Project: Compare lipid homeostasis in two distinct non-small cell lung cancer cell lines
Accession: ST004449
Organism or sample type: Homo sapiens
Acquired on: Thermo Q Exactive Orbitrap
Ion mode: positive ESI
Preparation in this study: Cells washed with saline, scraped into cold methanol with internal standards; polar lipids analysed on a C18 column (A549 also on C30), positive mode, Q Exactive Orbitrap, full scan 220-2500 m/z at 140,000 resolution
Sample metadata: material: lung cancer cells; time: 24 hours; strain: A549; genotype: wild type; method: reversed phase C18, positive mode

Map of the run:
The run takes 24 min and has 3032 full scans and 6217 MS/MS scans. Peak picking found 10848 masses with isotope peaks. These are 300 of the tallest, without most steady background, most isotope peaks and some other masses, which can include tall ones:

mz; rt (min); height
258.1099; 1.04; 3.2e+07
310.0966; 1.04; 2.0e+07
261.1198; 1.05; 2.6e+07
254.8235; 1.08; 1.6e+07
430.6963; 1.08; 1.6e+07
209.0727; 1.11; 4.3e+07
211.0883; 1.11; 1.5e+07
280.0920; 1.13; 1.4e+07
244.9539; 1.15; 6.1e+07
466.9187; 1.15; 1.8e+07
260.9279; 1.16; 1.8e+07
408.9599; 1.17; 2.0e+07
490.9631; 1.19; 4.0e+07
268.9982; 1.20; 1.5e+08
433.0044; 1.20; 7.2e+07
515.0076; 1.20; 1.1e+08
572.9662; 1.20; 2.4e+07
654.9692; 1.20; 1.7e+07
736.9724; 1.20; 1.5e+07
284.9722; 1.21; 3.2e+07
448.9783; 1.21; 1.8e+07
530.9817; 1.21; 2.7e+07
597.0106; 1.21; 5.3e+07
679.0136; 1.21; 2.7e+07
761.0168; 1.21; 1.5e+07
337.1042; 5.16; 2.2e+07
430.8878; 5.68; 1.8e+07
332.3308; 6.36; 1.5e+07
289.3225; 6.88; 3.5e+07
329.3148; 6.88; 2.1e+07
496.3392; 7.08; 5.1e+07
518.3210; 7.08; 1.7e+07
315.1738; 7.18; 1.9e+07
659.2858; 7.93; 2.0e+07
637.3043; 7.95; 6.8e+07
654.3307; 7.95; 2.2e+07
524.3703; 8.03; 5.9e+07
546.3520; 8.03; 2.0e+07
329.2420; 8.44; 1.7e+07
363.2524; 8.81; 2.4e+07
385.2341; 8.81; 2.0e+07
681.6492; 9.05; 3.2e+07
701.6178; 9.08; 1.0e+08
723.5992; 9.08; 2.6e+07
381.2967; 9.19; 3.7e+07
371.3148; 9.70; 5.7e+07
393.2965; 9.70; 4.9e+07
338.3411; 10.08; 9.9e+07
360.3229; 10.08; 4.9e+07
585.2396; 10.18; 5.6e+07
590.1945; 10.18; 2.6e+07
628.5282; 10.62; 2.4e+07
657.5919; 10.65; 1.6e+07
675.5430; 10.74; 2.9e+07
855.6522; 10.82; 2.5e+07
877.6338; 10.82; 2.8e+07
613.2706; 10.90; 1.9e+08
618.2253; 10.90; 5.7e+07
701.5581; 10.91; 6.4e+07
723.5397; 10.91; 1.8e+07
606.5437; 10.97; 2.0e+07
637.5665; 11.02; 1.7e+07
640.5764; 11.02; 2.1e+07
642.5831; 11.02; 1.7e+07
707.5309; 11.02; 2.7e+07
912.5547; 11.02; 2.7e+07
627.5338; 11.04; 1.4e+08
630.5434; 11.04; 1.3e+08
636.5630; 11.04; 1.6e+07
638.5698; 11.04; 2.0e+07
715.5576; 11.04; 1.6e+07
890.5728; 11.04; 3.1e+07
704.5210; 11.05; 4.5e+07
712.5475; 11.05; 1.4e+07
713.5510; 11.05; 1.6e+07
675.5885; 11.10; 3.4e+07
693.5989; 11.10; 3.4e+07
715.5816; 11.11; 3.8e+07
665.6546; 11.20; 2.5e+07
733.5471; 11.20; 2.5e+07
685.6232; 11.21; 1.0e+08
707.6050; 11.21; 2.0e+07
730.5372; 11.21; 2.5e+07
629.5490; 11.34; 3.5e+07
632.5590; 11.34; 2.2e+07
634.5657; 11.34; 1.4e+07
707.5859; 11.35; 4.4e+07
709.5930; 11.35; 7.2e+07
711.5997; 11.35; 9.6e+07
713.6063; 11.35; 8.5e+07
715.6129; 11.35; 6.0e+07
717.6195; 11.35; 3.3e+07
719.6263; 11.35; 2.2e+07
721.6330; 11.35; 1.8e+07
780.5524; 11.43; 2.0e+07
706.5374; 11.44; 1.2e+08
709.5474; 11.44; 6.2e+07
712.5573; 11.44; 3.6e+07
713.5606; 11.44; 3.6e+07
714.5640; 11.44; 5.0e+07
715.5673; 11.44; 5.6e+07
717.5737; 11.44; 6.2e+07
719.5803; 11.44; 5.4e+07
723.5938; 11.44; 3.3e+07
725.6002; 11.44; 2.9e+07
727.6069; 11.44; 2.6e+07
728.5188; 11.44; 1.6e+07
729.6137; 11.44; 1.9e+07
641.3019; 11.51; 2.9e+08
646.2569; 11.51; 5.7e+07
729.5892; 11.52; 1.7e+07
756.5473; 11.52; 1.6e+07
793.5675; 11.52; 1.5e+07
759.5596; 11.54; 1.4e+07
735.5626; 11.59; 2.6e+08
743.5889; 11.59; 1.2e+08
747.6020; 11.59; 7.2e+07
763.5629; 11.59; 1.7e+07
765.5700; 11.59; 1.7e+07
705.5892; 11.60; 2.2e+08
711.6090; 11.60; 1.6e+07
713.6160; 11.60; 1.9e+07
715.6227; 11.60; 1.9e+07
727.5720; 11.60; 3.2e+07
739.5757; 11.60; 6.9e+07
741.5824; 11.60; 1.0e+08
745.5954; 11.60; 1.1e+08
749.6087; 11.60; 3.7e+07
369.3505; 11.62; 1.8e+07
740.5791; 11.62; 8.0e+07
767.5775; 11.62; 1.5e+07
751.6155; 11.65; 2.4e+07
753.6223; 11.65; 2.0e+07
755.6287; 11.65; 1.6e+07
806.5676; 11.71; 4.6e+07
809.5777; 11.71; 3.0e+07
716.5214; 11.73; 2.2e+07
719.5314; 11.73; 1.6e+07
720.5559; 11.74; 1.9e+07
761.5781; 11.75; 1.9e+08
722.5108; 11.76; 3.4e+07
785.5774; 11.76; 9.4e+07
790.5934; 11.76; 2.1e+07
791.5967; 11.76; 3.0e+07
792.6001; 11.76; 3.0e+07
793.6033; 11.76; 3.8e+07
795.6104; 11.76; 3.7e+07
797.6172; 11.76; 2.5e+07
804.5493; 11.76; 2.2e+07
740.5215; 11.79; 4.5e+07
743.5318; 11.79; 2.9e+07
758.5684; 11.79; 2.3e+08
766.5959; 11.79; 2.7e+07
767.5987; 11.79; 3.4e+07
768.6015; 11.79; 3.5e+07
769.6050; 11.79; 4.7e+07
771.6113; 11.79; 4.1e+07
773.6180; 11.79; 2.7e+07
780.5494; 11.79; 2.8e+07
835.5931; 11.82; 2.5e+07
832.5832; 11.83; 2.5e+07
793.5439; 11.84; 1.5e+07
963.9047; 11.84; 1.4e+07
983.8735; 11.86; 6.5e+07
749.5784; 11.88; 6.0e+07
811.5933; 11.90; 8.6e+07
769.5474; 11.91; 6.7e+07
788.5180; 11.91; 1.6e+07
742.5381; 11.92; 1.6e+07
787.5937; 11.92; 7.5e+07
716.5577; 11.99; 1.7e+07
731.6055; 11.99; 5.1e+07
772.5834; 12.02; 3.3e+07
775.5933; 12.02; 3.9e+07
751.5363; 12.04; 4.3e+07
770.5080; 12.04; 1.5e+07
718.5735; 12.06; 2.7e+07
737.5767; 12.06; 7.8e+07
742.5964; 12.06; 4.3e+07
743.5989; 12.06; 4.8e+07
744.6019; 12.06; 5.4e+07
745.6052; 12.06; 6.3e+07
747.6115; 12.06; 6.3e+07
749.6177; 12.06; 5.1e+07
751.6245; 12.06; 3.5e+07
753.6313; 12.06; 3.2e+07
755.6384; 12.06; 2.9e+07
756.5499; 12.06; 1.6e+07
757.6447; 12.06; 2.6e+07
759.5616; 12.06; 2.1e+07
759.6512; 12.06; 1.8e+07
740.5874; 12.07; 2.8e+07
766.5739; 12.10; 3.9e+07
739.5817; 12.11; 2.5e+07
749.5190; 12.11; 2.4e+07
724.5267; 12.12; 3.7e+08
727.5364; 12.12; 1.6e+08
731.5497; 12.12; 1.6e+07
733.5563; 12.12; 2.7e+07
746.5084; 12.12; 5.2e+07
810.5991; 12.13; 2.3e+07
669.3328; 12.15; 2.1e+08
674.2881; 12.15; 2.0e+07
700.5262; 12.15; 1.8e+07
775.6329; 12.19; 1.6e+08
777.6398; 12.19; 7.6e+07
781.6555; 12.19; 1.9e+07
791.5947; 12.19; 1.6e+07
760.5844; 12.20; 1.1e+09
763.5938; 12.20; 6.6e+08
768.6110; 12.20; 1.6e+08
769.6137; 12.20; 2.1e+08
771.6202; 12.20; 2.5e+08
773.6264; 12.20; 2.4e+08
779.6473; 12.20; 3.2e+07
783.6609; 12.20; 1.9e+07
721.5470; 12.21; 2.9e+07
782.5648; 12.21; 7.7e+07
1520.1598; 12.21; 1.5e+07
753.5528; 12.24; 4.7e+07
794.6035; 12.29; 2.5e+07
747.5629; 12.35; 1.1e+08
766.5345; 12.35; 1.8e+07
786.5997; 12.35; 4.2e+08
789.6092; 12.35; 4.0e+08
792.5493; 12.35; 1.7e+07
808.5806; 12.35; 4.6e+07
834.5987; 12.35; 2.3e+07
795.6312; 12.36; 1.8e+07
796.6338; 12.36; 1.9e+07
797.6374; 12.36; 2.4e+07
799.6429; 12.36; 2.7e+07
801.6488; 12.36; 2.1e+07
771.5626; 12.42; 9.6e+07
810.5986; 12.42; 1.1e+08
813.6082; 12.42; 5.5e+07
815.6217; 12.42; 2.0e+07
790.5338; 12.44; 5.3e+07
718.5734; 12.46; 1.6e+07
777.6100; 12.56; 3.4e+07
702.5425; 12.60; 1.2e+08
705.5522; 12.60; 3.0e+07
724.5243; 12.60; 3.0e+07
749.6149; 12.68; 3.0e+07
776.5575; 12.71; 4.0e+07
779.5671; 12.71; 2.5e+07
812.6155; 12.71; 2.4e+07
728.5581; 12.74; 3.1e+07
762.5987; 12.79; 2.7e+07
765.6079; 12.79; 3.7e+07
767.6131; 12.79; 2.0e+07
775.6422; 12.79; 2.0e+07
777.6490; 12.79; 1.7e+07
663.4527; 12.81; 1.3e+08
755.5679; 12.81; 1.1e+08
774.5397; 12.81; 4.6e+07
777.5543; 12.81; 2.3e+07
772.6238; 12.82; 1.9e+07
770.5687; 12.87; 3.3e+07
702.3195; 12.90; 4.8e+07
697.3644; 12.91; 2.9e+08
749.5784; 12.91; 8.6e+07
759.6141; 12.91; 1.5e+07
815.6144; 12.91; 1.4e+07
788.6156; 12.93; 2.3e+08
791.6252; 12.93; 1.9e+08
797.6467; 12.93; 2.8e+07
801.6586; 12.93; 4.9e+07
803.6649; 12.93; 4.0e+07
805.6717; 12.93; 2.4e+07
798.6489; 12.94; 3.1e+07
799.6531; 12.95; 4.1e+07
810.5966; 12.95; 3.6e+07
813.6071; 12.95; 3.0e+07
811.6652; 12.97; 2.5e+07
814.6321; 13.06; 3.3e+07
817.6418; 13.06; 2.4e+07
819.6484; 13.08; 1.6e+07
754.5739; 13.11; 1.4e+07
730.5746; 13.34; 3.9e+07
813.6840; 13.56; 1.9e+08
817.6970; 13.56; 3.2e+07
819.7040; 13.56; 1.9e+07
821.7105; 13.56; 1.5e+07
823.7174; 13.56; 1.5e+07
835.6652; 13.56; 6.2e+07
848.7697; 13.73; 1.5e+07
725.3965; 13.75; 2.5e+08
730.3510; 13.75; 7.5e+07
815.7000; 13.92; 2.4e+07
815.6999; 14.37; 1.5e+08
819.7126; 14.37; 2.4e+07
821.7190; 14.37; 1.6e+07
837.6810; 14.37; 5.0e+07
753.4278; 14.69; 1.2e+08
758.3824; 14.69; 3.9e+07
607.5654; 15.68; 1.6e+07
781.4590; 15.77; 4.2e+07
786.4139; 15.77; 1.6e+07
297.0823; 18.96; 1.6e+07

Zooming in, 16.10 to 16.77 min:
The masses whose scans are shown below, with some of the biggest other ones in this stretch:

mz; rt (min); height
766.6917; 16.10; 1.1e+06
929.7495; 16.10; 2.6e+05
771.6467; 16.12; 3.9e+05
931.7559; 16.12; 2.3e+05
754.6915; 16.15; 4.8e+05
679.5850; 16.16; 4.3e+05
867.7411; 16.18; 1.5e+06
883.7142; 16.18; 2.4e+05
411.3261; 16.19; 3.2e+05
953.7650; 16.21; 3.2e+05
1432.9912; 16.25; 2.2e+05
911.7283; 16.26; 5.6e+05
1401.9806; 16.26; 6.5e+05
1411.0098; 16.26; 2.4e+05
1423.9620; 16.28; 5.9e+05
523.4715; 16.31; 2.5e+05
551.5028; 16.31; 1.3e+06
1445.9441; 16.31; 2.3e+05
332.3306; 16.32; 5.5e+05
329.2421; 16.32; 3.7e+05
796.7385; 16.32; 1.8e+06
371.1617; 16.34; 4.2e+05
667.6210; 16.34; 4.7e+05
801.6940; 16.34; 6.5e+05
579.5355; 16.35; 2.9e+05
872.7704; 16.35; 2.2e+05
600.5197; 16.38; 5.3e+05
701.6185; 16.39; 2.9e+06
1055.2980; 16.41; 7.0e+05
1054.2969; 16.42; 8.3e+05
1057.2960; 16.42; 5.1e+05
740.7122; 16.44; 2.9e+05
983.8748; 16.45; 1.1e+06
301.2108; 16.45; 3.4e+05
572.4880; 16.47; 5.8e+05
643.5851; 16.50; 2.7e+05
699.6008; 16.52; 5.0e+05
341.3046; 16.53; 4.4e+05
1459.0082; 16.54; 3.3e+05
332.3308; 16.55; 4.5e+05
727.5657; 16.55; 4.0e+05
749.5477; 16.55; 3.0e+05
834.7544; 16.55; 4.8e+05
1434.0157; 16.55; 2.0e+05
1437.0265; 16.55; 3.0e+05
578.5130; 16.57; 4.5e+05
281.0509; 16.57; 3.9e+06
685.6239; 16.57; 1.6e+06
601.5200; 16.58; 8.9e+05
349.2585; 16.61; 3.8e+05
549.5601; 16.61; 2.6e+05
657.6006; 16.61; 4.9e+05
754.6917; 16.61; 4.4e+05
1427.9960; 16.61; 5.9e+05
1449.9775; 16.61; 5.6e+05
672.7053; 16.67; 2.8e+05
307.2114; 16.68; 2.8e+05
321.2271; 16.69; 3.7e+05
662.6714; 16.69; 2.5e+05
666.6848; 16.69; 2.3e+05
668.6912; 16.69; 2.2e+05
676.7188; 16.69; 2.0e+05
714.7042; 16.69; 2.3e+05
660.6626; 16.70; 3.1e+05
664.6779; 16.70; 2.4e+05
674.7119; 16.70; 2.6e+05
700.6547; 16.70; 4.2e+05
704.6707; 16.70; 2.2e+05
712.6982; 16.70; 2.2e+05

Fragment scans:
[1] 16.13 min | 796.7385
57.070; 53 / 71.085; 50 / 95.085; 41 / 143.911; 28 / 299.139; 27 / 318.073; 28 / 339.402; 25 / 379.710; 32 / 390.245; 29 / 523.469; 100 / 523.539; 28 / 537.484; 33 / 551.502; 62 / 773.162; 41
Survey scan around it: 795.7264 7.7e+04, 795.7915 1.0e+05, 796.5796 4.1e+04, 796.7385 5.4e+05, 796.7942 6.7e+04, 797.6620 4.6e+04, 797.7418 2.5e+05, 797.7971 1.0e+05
Lipid: TG 46:0 (C49H94O6, [M+NH4]+). Only the total of carbons and double bonds is known.
Peak formulas, by exact mass:
  57.070 = C4H9+
  71.085 = C5H11+
  95.085 = C7H11+
  523.469 = C33H63O4+
  551.502 = C35H67O4+

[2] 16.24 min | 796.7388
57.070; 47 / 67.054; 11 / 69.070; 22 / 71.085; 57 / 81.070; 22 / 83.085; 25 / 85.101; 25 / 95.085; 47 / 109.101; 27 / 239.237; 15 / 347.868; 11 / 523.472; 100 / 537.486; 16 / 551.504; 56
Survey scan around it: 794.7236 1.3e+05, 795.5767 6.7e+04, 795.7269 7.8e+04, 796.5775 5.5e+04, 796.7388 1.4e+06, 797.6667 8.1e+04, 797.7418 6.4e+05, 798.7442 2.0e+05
Level 3: TG 46:0 | C49H94O6 | [M+NH4]+. Sum composition; the individual chains are not resolved.
Peak formulas, by exact mass:
  57.070 = C4H9+
  67.054 = C5H7+
  69.070 = C5H9+
  71.085 = C5H11+
  81.070 = C6H9+
  83.085 = C6H11+
  85.101 = C6H13+
  95.085 = C7H11+
  109.101 = C8H13+
  239.237 = C16H31O+
  523.472 = C33H63O4+
  537.486 = C34H65O4+
  551.504 = C35H67O4+

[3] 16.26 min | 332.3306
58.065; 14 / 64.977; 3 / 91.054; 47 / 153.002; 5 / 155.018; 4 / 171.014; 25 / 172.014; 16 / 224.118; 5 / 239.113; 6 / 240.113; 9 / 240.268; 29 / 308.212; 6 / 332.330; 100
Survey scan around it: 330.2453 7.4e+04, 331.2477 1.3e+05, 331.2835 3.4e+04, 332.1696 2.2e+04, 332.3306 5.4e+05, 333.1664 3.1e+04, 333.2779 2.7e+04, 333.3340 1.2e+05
Benzyl-dimethyl-tetradecylammonium, CCCCCCCCCCCCCC[N+](C)(C)Cc1ccccc1 or a close isomer (C23H42N, [M]+). Estimated probability 0.98. Class: Benzene and substituted derivatives.
Possible structures for C23H42N [M]+ (probability):
  Benzyl-dimethyl-tetradecylammonium, CCCCCCCCCCCCCC[N+](C)(C)Cc1ccccc1, p=0.48
  other, p=0.52
Peak formulas, by exact mass:
  58.065 = C3H8N+
  91.054 = C7H7+
  240.268 = C16H34N+ loss of C7H8
  332.330 = C23H42N+ precursor

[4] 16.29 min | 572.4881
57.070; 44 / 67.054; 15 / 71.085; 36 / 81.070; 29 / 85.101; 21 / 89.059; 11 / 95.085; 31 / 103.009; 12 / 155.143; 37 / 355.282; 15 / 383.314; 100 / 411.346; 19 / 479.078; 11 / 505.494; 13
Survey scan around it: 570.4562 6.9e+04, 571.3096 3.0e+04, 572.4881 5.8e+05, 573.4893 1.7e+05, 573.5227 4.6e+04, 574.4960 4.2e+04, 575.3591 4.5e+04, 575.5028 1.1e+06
triacylglycerol; TG 30:0; C33H62O6; [M+NH4]+. Sum composition; the individual chains are not resolved.
Peak formulas, by exact mass:
  57.070 = C4H9+
  67.054 = C5H7+
  71.085 = C5H11+
  81.070 = C6H9+
  85.101 = C6H13+
  95.085 = C7H11+
  155.143 = C10H19O+
  355.282 = C21H39O4+
  383.314 = C23H43O4+
  411.346 = C25H47O4+

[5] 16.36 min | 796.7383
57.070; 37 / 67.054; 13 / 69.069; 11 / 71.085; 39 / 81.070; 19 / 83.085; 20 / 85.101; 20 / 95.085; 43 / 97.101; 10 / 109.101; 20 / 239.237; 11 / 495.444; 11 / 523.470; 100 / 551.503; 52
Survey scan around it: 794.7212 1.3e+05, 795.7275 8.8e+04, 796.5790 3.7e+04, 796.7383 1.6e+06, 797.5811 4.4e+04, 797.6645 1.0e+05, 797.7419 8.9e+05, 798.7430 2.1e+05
Level 3: TG 46:0 | C49H94O6 | [M+NH4]+.
Peak formulas, by exact mass:
  57.070 = C4H9+
  67.054 = C5H7+
  69.069 = C5H9+
  71.085 = C5H11+
  81.070 = C6H9+
  83.085 = C6H11+
  85.101 = C6H13+
  95.085 = C7H11+
  97.101 = C7H13+
  109.101 = C8H13+
  239.237 = C16H31O+
  523.470 = C33H63O4+
  551.503 = C35H67O4+

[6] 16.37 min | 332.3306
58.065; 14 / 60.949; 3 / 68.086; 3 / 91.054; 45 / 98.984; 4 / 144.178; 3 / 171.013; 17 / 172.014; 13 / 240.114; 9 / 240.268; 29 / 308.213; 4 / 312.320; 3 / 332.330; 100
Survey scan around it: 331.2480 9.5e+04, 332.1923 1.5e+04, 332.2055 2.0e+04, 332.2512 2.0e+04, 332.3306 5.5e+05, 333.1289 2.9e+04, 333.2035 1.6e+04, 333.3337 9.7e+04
Benzyl-dimethyl-tetradecylammonium, CCCCCCCCCCCCCC[N+](C)(C)Cc1ccccc1 or a close isomer (C23H42N, [M]+). Estimated probability 0.98. Class: Benzene and substituted derivatives.
Possible structures for C23H42N [M]+ (probability):
  Benzyl-dimethyl-tetradecylammonium, CCCCCCCCCCCCCC[N+](C)(C)Cc1ccccc1, p=0.48
  other, p=0.52
Peak formulas, by exact mass:
  58.065 = C3H8N+
  91.054 = C7H7+
  240.268 = C16H34N+ loss of C7H8
  332.330 = C23H42N+ precursor

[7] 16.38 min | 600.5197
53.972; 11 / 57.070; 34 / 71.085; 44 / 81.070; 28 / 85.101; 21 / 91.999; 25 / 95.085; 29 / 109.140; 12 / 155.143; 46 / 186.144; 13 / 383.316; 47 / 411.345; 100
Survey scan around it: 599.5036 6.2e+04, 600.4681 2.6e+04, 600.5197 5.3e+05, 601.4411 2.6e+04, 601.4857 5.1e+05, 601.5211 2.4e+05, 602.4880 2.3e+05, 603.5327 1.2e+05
triacylglycerol; TG 32:0; C35H66O6; [M+NH4]+.
Peak formulas, by exact mass:
  57.070 = C4H9+
  71.085 = C5H11+
  81.070 = C6H9+
  85.101 = C6H13+
  95.085 = C7H11+
  155.143 = C10H19O+
  383.316 = C23H43O4+
  411.345 = C25H47O4+

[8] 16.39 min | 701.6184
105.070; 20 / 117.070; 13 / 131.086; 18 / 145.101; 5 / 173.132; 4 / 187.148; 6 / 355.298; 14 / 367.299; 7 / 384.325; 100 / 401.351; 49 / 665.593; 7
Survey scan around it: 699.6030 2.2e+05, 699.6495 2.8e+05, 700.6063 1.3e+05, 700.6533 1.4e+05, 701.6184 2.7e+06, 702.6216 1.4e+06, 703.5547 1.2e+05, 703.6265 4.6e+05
Best ion formula, uncertain: C44H81N2O4+. Estimated probability 0.67. Class: Fatty Acyls.
Possible structures for C44H80N2O4 [M+H]+ (probability):
  CCCCCCC(O)CCCCCCCCCCC(=O)NCc1cccc(CNC(=O)CCCCCCCCCCC(O)CCCCCC)c1, p=0.47
  other, p=0.53
Peak formulas, by exact mass:
  105.070 = C8H9+
  117.070 = C9H9+
  131.086 = C10H11+
  145.101 = C11H13+
  173.132 = C13H17+
  187.148 = C14H19+
  355.298 = C25H39O+
  367.299 = C26H39O+
  384.325 = C26H42NO+
  401.351 = C26H45N2O+

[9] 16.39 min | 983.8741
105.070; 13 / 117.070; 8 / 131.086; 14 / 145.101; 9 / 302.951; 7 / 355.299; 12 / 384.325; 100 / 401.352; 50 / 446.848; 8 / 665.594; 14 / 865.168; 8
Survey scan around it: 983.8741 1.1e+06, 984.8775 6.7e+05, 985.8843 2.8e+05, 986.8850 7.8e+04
Small ions: 145.101 C11H13+, 131.086 C10H11+, 117.070 C9H9+, 105.070 C8H9+.

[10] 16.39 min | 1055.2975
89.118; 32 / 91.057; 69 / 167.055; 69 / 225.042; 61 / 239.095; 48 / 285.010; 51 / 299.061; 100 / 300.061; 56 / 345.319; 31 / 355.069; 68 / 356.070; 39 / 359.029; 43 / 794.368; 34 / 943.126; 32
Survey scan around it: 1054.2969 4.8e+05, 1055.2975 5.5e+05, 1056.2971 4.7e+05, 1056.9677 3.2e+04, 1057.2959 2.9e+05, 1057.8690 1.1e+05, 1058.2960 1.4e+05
Reads as siloxane background ion. Estimated probability 0.95.

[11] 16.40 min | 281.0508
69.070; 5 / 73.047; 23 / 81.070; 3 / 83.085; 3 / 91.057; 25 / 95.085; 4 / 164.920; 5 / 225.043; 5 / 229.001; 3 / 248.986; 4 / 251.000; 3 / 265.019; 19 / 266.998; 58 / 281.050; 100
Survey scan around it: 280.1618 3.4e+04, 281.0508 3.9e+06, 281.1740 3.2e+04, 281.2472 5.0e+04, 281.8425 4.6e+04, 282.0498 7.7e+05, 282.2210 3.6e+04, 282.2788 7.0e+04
Reads as siloxane background ion. Estimated probability 0.95.

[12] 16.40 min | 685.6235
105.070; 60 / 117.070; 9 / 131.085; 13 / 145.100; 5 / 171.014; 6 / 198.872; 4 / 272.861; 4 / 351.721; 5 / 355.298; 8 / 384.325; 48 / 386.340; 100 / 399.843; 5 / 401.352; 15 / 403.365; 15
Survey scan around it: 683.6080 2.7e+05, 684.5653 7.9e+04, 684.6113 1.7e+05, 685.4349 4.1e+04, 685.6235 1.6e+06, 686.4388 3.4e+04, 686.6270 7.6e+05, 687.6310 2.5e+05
Best ion formula, uncertain: C44H81N2O3+. Estimated probability 0.67.
Possible structures for C44H80N2O3 [M+H]+ (probability):
  CCCCCCCCCCCCCCCCCC(=O)NCc1cccc(CNC(=O)CCCCCCCCCCC(O)CCCCCC)c1, p=0.15
  CCCCCCCCCCCCCCCCCC(=O)NCc1ccc(CNC(=O)CCCCCCCCCCC(O)CCCCCC)cc1 (in silico), p=0.04
  other, p=0.81
Peak formulas, by exact mass:
  105.070 = C8H9+
  117.070 = C9H9+
  131.085 = C10H11+
  145.100 = C11H13+
  355.298 = C25H39O+
  384.325 = C26H42NO+
  386.340 = C26H44NO+
  401.352 = C26H45N2O+

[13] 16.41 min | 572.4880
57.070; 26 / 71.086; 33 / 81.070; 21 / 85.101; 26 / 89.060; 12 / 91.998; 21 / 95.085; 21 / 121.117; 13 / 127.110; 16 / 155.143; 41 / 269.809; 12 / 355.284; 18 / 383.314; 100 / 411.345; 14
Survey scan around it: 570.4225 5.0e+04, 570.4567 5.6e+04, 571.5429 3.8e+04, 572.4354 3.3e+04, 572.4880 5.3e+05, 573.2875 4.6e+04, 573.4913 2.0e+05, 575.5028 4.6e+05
The ion is C33H66NO6+. Estimated probability 1.00. Class: Glycerolipids.
Peak formulas, by exact mass:
  57.070 = C4H9+
  71.086 = C5H11+
  81.070 = C6H9+
  85.101 = C6H13+
  95.085 = C7H11+
  155.143 = C10H19O+
  355.284 = C21H39O4+
  383.314 = C23H43O4+
  411.345 = C25H47O4+

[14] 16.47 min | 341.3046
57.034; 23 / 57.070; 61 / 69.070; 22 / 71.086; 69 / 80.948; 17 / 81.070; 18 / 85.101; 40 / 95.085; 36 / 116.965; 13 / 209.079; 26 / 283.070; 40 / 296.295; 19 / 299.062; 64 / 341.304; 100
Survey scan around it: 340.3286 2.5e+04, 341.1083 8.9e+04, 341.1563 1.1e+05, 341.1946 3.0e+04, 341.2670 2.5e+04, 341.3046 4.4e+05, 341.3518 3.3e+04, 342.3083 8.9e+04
A weak lead: MG 18:0, C21H42O4, [M+H-H2O]+. Estimated probability 0.55.
Peak formulas, by exact mass:
  57.034 = C3H5O+
  57.070 = C4H9+
  69.070 = C5H9+
  71.086 = C5H11+
  81.070 = C6H9+
  85.101 = C6H13+
  95.085 = C7H11+
  341.304 = C21H41O3+ precursor

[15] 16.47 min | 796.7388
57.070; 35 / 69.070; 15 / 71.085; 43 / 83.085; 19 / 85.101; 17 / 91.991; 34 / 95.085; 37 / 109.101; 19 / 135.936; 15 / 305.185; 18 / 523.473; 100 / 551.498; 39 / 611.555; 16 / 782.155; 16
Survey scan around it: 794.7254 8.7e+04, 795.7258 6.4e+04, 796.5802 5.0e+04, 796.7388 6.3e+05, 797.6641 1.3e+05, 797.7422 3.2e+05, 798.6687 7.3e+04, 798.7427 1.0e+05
Best ion formula, uncertain: C49H98NO6+.
Peak formulas, by exact mass:
  57.070 = C4H9+
  69.070 = C5H9+
  71.085 = C5H11+
  83.085 = C6H11+
  85.101 = C6H13+
  95.085 = C7H11+
  109.101 = C8H13+
  523.473 = C33H63O4+

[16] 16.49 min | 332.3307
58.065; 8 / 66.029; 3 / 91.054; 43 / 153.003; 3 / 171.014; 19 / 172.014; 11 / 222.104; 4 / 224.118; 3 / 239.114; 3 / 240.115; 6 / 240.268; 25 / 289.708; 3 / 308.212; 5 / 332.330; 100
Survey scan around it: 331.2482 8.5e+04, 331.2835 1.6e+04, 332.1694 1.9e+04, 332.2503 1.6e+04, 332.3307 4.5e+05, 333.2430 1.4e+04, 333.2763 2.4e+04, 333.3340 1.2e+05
Benzyl-dimethyl-tetradecylammonium, CCCCCCCCCCCCCC[N+](C)(C)Cc1ccccc1 or a close isomer (C23H42N, [M]+). Estimated probability 0.98. Class: Benzene and substituted derivatives.
Possible structures for C23H42N [M]+ (probability):
  Benzyl-dimethyl-tetradecylammonium, CCCCCCCCCCCCCC[N+](C)(C)Cc1ccccc1, p=0.48
  other, p=0.52
Peak formulas, by exact mass:
  58.065 = C3H8N+
  91.054 = C7H7+
  240.268 = C16H34N+ loss of C7H8
  332.330 = C23H42N+ precursor

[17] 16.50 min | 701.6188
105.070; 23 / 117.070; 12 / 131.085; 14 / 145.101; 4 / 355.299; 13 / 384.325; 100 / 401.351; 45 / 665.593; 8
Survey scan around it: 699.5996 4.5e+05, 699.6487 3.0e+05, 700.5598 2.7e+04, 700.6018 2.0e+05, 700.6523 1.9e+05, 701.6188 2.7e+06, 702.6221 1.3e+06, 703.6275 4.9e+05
Best ion formula, uncertain: C44H81N2O4+. Estimated probability 0.67. Class: Fatty Acyls.
Possible structures for C44H80N2O4 [M+H]+ (probability):
  CCCCCCC(O)CCCCCCCCCCC(=O)NCc1cccc(CNC(=O)CCCCCCCCCCC(O)CCCCCC)c1, p=0.47
  other, p=0.53
Peak formulas, by exact mass:
  105.070 = C8H9+
  117.070 = C9H9+
  131.085 = C10H11+
  145.101 = C11H13+
  355.299 = C25H39O+
  384.325 = C26H42NO+
  401.351 = C26H45N2O+

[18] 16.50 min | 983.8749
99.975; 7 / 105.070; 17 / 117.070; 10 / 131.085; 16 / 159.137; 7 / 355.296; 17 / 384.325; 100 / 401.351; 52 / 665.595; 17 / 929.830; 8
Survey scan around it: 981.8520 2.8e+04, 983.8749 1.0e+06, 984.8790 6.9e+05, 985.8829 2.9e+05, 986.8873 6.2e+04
Small ions: 131.085 C10H11+, 117.070 C9H9+, 105.070 C8H9+.

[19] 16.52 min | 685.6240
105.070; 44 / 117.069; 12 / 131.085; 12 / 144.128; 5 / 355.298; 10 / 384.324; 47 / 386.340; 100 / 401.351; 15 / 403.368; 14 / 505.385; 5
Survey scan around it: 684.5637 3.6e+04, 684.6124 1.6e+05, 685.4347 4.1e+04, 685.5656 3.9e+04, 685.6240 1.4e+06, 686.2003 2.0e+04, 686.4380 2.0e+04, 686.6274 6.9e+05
Best ion formula, uncertain: C44H81N2O3+. Estimated probability 0.67.
Possible structures for C44H80N2O3 [M+H]+ (probability):
  CCCCCCCCCCCCCCCCCC(=O)NCc1cccc(CNC(=O)CCCCCCCCCCC(O)CCCCCC)c1, p=0.15
  CCCCCCCCCCCCCCCCCC(=O)NCc1ccc(CNC(=O)CCCCCCCCCCC(O)CCCCCC)cc1 (in silico), p=0.04
  other, p=0.81
Peak formulas, by exact mass:
  105.070 = C8H9+
  117.069 = C9H9+
  131.085 = C10H11+
  355.298 = C25H39O+
  384.324 = C26H42NO+
  386.340 = C26H44NO+
  401.351 = C26H45N2O+
  403.368 = C26H47N2O+

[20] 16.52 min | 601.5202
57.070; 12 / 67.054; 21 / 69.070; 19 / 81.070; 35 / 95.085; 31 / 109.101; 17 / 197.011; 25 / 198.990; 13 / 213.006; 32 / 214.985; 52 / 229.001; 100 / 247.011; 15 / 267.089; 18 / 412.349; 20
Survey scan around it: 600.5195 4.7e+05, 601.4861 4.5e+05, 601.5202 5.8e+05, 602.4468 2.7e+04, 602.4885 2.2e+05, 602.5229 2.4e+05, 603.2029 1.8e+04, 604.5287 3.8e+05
The ion is C39H69O4+. This scan alone may not settle the call. Much of the strong signal is not assigned to this ion.

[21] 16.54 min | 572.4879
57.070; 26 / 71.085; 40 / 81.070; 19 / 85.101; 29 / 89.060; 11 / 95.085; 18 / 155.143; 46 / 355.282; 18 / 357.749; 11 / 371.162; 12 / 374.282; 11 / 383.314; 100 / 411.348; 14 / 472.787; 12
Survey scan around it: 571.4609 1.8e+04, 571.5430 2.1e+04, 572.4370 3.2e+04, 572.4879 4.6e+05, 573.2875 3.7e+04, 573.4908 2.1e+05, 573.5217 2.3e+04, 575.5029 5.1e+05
Lipid: TG 30:0 (C33H62O6, [M+NH4]+). Sum composition; the individual chains are not resolved.
Peak formulas, by exact mass:
  57.070 = C4H9+
  71.085 = C5H11+
  81.070 = C6H9+
  85.101 = C6H13+
  95.085 = C7H11+
  155.143 = C10H19O+
  383.314 = C23H43O4+
  411.348 = C25H47O4+

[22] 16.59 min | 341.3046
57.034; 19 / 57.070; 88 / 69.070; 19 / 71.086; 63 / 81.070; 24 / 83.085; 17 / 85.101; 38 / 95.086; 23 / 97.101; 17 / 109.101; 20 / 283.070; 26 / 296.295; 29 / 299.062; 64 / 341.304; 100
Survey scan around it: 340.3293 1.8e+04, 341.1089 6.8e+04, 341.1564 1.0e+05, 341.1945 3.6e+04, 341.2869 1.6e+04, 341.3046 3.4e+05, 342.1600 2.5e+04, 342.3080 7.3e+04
A weak lead: MG 18:0, C21H42O4, [M+H-H2O]+. Estimated probability 0.56.
Peak formulas, by exact mass:
  57.034 = C3H5O+
  57.070 = C4H9+
  69.070 = C5H9+
  71.086 = C5H11+
  81.070 = C6H9+
  83.085 = C6H11+
  85.101 = C6H13+
  95.086 = C7H11+
  97.101 = C7H13+
  109.101 = C8H13+
  341.304 = C21H41O3+ precursor

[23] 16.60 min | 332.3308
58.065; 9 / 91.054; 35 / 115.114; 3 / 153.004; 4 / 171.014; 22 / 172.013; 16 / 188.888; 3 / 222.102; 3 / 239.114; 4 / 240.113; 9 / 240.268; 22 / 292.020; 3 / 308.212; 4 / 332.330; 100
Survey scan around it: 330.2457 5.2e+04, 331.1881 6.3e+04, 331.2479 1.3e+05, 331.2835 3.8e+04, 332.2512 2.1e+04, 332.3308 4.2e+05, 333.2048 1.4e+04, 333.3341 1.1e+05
Benzyl-dimethyl-tetradecylammonium, CCCCCCCCCCCCCC[N+](C)(C)Cc1ccccc1 or a close isomer (C23H42N, [M]+). Estimated probability 0.98. Class: Benzene and substituted derivatives.
Possible structures for C23H42N [M]+ (probability):
  Benzyl-dimethyl-tetradecylammonium, CCCCCCCCCCCCCC[N+](C)(C)Cc1ccccc1, p=0.48
  other, p=0.52
Peak formulas, by exact mass:
  58.065 = C3H8N+
  91.054 = C7H7+
  240.268 = C16H34N+ loss of C7H8
  332.330 = C23H42N+ precursor

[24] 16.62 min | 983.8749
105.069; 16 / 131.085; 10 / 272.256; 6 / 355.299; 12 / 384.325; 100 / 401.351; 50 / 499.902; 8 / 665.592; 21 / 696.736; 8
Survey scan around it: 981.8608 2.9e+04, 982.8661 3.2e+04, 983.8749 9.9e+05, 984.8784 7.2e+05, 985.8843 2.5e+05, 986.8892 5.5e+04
Small ions: 131.085 C10H11+, 105.069 C8H9+.

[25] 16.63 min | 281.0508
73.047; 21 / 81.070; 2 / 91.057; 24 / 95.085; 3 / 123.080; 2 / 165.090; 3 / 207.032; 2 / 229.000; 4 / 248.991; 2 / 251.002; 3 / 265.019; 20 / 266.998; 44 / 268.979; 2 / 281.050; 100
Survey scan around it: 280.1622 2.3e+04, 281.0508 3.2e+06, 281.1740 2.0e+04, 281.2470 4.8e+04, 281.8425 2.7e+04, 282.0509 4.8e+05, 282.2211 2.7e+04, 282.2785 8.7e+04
Reads as siloxane background ion. Estimated probability 0.95.

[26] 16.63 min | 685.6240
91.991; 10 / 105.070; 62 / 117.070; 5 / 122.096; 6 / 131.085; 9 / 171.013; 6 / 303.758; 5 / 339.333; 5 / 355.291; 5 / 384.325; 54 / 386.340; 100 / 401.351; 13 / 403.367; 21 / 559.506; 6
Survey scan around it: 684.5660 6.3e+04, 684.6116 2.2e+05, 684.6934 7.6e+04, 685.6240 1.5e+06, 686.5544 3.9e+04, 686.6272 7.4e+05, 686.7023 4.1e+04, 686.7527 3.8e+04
Best ion formula, uncertain: C44H81N2O3+. Estimated probability 0.67.
Possible structures for C44H80N2O3 [M+H]+ (probability):
  CCCCCCCCCCCCCCCCCC(=O)NCc1cccc(CNC(=O)CCCCCCCCCCC(O)CCCCCC)c1, p=0.15
  CCCCCCCCCCCCCCCCCC(=O)NCc1ccc(CNC(=O)CCCCCCCCCCC(O)CCCCCC)cc1 (in silico), p=0.04
  other, p=0.81
Peak formulas, by exact mass:
  105.070 = C8H9+
  117.070 = C9H9+
  122.096 = C8H12N+
  131.085 = C10H11+
  384.325 = C26H42NO+
  386.340 = C26H44NO+
  401.351 = C26H45N2O+
  403.367 = C26H47N2O+
  559.506 = C37H67O3+

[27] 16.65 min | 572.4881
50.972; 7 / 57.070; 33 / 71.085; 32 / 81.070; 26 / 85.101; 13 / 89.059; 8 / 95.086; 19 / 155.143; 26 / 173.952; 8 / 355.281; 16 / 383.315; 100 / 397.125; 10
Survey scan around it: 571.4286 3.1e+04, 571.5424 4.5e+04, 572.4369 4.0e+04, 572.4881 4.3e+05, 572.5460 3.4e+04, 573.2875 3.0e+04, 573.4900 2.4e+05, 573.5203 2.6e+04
Level 3: TG 30:0 | C33H62O6 | [M+NH4]+. Only the total of carbons and double bonds is known.
Peak formulas, by exact mass:
  57.070 = C4H9+
  71.085 = C5H11+
  81.070 = C6H9+
  85.101 = C6H13+
  95.086 = C7H11+
  155.143 = C10H19O+
  383.315 = C23H43O4+

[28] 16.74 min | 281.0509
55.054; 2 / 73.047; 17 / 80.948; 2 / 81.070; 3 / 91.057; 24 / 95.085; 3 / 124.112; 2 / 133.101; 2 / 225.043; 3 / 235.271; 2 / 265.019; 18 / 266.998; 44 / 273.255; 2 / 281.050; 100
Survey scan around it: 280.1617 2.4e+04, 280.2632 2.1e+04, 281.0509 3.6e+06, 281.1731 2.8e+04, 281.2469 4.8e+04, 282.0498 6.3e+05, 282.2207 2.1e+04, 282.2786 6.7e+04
Reads as siloxane background ion. Estimated probability 0.95.

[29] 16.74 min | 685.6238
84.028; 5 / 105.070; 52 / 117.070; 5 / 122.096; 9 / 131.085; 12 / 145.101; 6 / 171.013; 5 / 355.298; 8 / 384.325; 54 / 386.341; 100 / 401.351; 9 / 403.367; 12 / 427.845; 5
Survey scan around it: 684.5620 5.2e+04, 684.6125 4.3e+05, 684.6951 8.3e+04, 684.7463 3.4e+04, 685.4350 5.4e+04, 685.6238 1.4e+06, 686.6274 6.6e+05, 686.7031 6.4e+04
Best ion formula, uncertain: C44H81N2O3+. Estimated probability 0.67.
Possible structures for C44H80N2O3 [M+H]+ (probability):
  CCCCCCCCCCCCCCCCCC(=O)NCc1cccc(CNC(=O)CCCCCCCCCCC(O)CCCCCC)c1, p=0.15
  CCCCCCCCCCCCCCCCCC(=O)NCc1ccc(CNC(=O)CCCCCCCCCCC(O)CCCCCC)cc1 (in silico), p=0.04
  other, p=0.81
Peak formulas, by exact mass:
  105.070 = C8H9+
  117.070 = C9H9+
  122.096 = C8H12N+
  131.085 = C10H11+
  145.101 = C11H13+
  355.298 = C25H39O+
  384.325 = C26H42NO+
  386.341 = C26H44NO+
  401.351 = C26H45N2O+
  403.367 = C26H47N2O+

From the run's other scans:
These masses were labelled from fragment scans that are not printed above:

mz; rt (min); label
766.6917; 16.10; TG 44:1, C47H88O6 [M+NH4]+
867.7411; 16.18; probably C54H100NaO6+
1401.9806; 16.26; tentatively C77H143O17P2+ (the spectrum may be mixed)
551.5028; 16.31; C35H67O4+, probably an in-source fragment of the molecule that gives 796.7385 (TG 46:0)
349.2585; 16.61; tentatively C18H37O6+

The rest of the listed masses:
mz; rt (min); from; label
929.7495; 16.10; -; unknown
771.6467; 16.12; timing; probably [M+Na]+ of the molecule that gives 766.6917 (TG 44:1)
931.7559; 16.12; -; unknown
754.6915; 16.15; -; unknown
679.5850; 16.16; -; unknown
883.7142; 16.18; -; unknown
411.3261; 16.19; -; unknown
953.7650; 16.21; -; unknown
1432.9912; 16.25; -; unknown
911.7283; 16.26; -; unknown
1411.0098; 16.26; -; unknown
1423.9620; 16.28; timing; probably [M+Na]+ of the molecule that gives 1401.9806 (tentatively C77H142O17P2)
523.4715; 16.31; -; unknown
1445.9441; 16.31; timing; probably [M+2Na-H]+ of the molecule that gives 1401.9806 (tentatively C77H142O17P2)
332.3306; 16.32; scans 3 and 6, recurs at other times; Benzyl-dimethyl-tetradecylammonium or an isomer, C23H42N [M]+, usually a lab contaminant (perhaps background, or a peak's tail)
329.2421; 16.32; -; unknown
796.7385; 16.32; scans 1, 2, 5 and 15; TG 46:0, C49H94O6 [M+NH4]+
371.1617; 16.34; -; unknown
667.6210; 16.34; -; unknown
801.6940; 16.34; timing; probably [M+Na]+ of the molecule that gives 796.7385 (TG 46:0)
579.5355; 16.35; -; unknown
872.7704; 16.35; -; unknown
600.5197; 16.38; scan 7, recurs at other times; TG 32:0, C35H66O6 [M+NH4]+ (perhaps background, or a peak's tail)
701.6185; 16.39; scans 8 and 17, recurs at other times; tentatively C44H81N2O4+ (perhaps background, or a peak's tail)
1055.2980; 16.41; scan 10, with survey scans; probably an isotope peak of 1054.2969
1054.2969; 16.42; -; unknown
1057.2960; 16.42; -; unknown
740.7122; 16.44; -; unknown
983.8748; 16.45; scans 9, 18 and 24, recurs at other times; unknown (perhaps background, or a peak's tail)
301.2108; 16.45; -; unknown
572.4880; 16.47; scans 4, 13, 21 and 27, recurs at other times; TG 30:0, C33H62O6 [M+NH4]+ (perhaps background, or a peak's tail)
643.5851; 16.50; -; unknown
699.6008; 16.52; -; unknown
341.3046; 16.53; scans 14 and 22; tentatively MG 18:0, C21H42O4 [M+H-H2O]+
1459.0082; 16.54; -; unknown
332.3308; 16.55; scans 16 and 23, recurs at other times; Benzyl-dimethyl-tetradecylammonium or an isomer, C23H42N [M]+, usually a lab contaminant (perhaps background, or a peak's tail)
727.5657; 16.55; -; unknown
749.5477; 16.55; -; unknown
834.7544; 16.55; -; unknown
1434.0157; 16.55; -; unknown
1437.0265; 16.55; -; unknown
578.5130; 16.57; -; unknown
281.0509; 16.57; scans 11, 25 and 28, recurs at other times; probably a siloxane background ion (perhaps background, or a peak's tail)
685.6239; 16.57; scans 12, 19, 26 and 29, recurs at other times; tentatively C44H81N2O3+ (perhaps background, or a peak's tail)
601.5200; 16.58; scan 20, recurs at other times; probably C39H69O4+ (the spectrum may be mixed) (perhaps background, or a peak's tail)
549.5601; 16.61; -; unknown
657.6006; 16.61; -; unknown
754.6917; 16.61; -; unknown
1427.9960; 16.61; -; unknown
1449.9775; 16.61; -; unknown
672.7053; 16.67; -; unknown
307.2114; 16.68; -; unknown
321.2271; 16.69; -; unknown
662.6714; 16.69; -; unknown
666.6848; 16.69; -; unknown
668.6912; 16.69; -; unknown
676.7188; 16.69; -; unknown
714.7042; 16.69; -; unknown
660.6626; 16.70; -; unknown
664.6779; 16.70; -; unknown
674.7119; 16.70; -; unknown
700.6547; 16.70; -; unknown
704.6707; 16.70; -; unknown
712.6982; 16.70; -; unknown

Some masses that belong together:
- At 16.10 min, 2 masses probably come from one molecule, TG 44:1 (C47H88O6): 766.6917 [M+NH4]+ and 771.6467 [M+Na]+.
- At 16.26 min, 3 masses probably come from one molecule, C77H142O17P2: 1401.9806 [M+H]+, 1423.9620 [M+Na]+ and 1445.9441 [M+2Na-H]+.
- At 16.32 min, 3 masses probably come from one molecule, TG 46:0 (C49H94O6): 796.7385 [M+NH4]+, 801.6940 [M+Na]+ and 551.5028 fragment.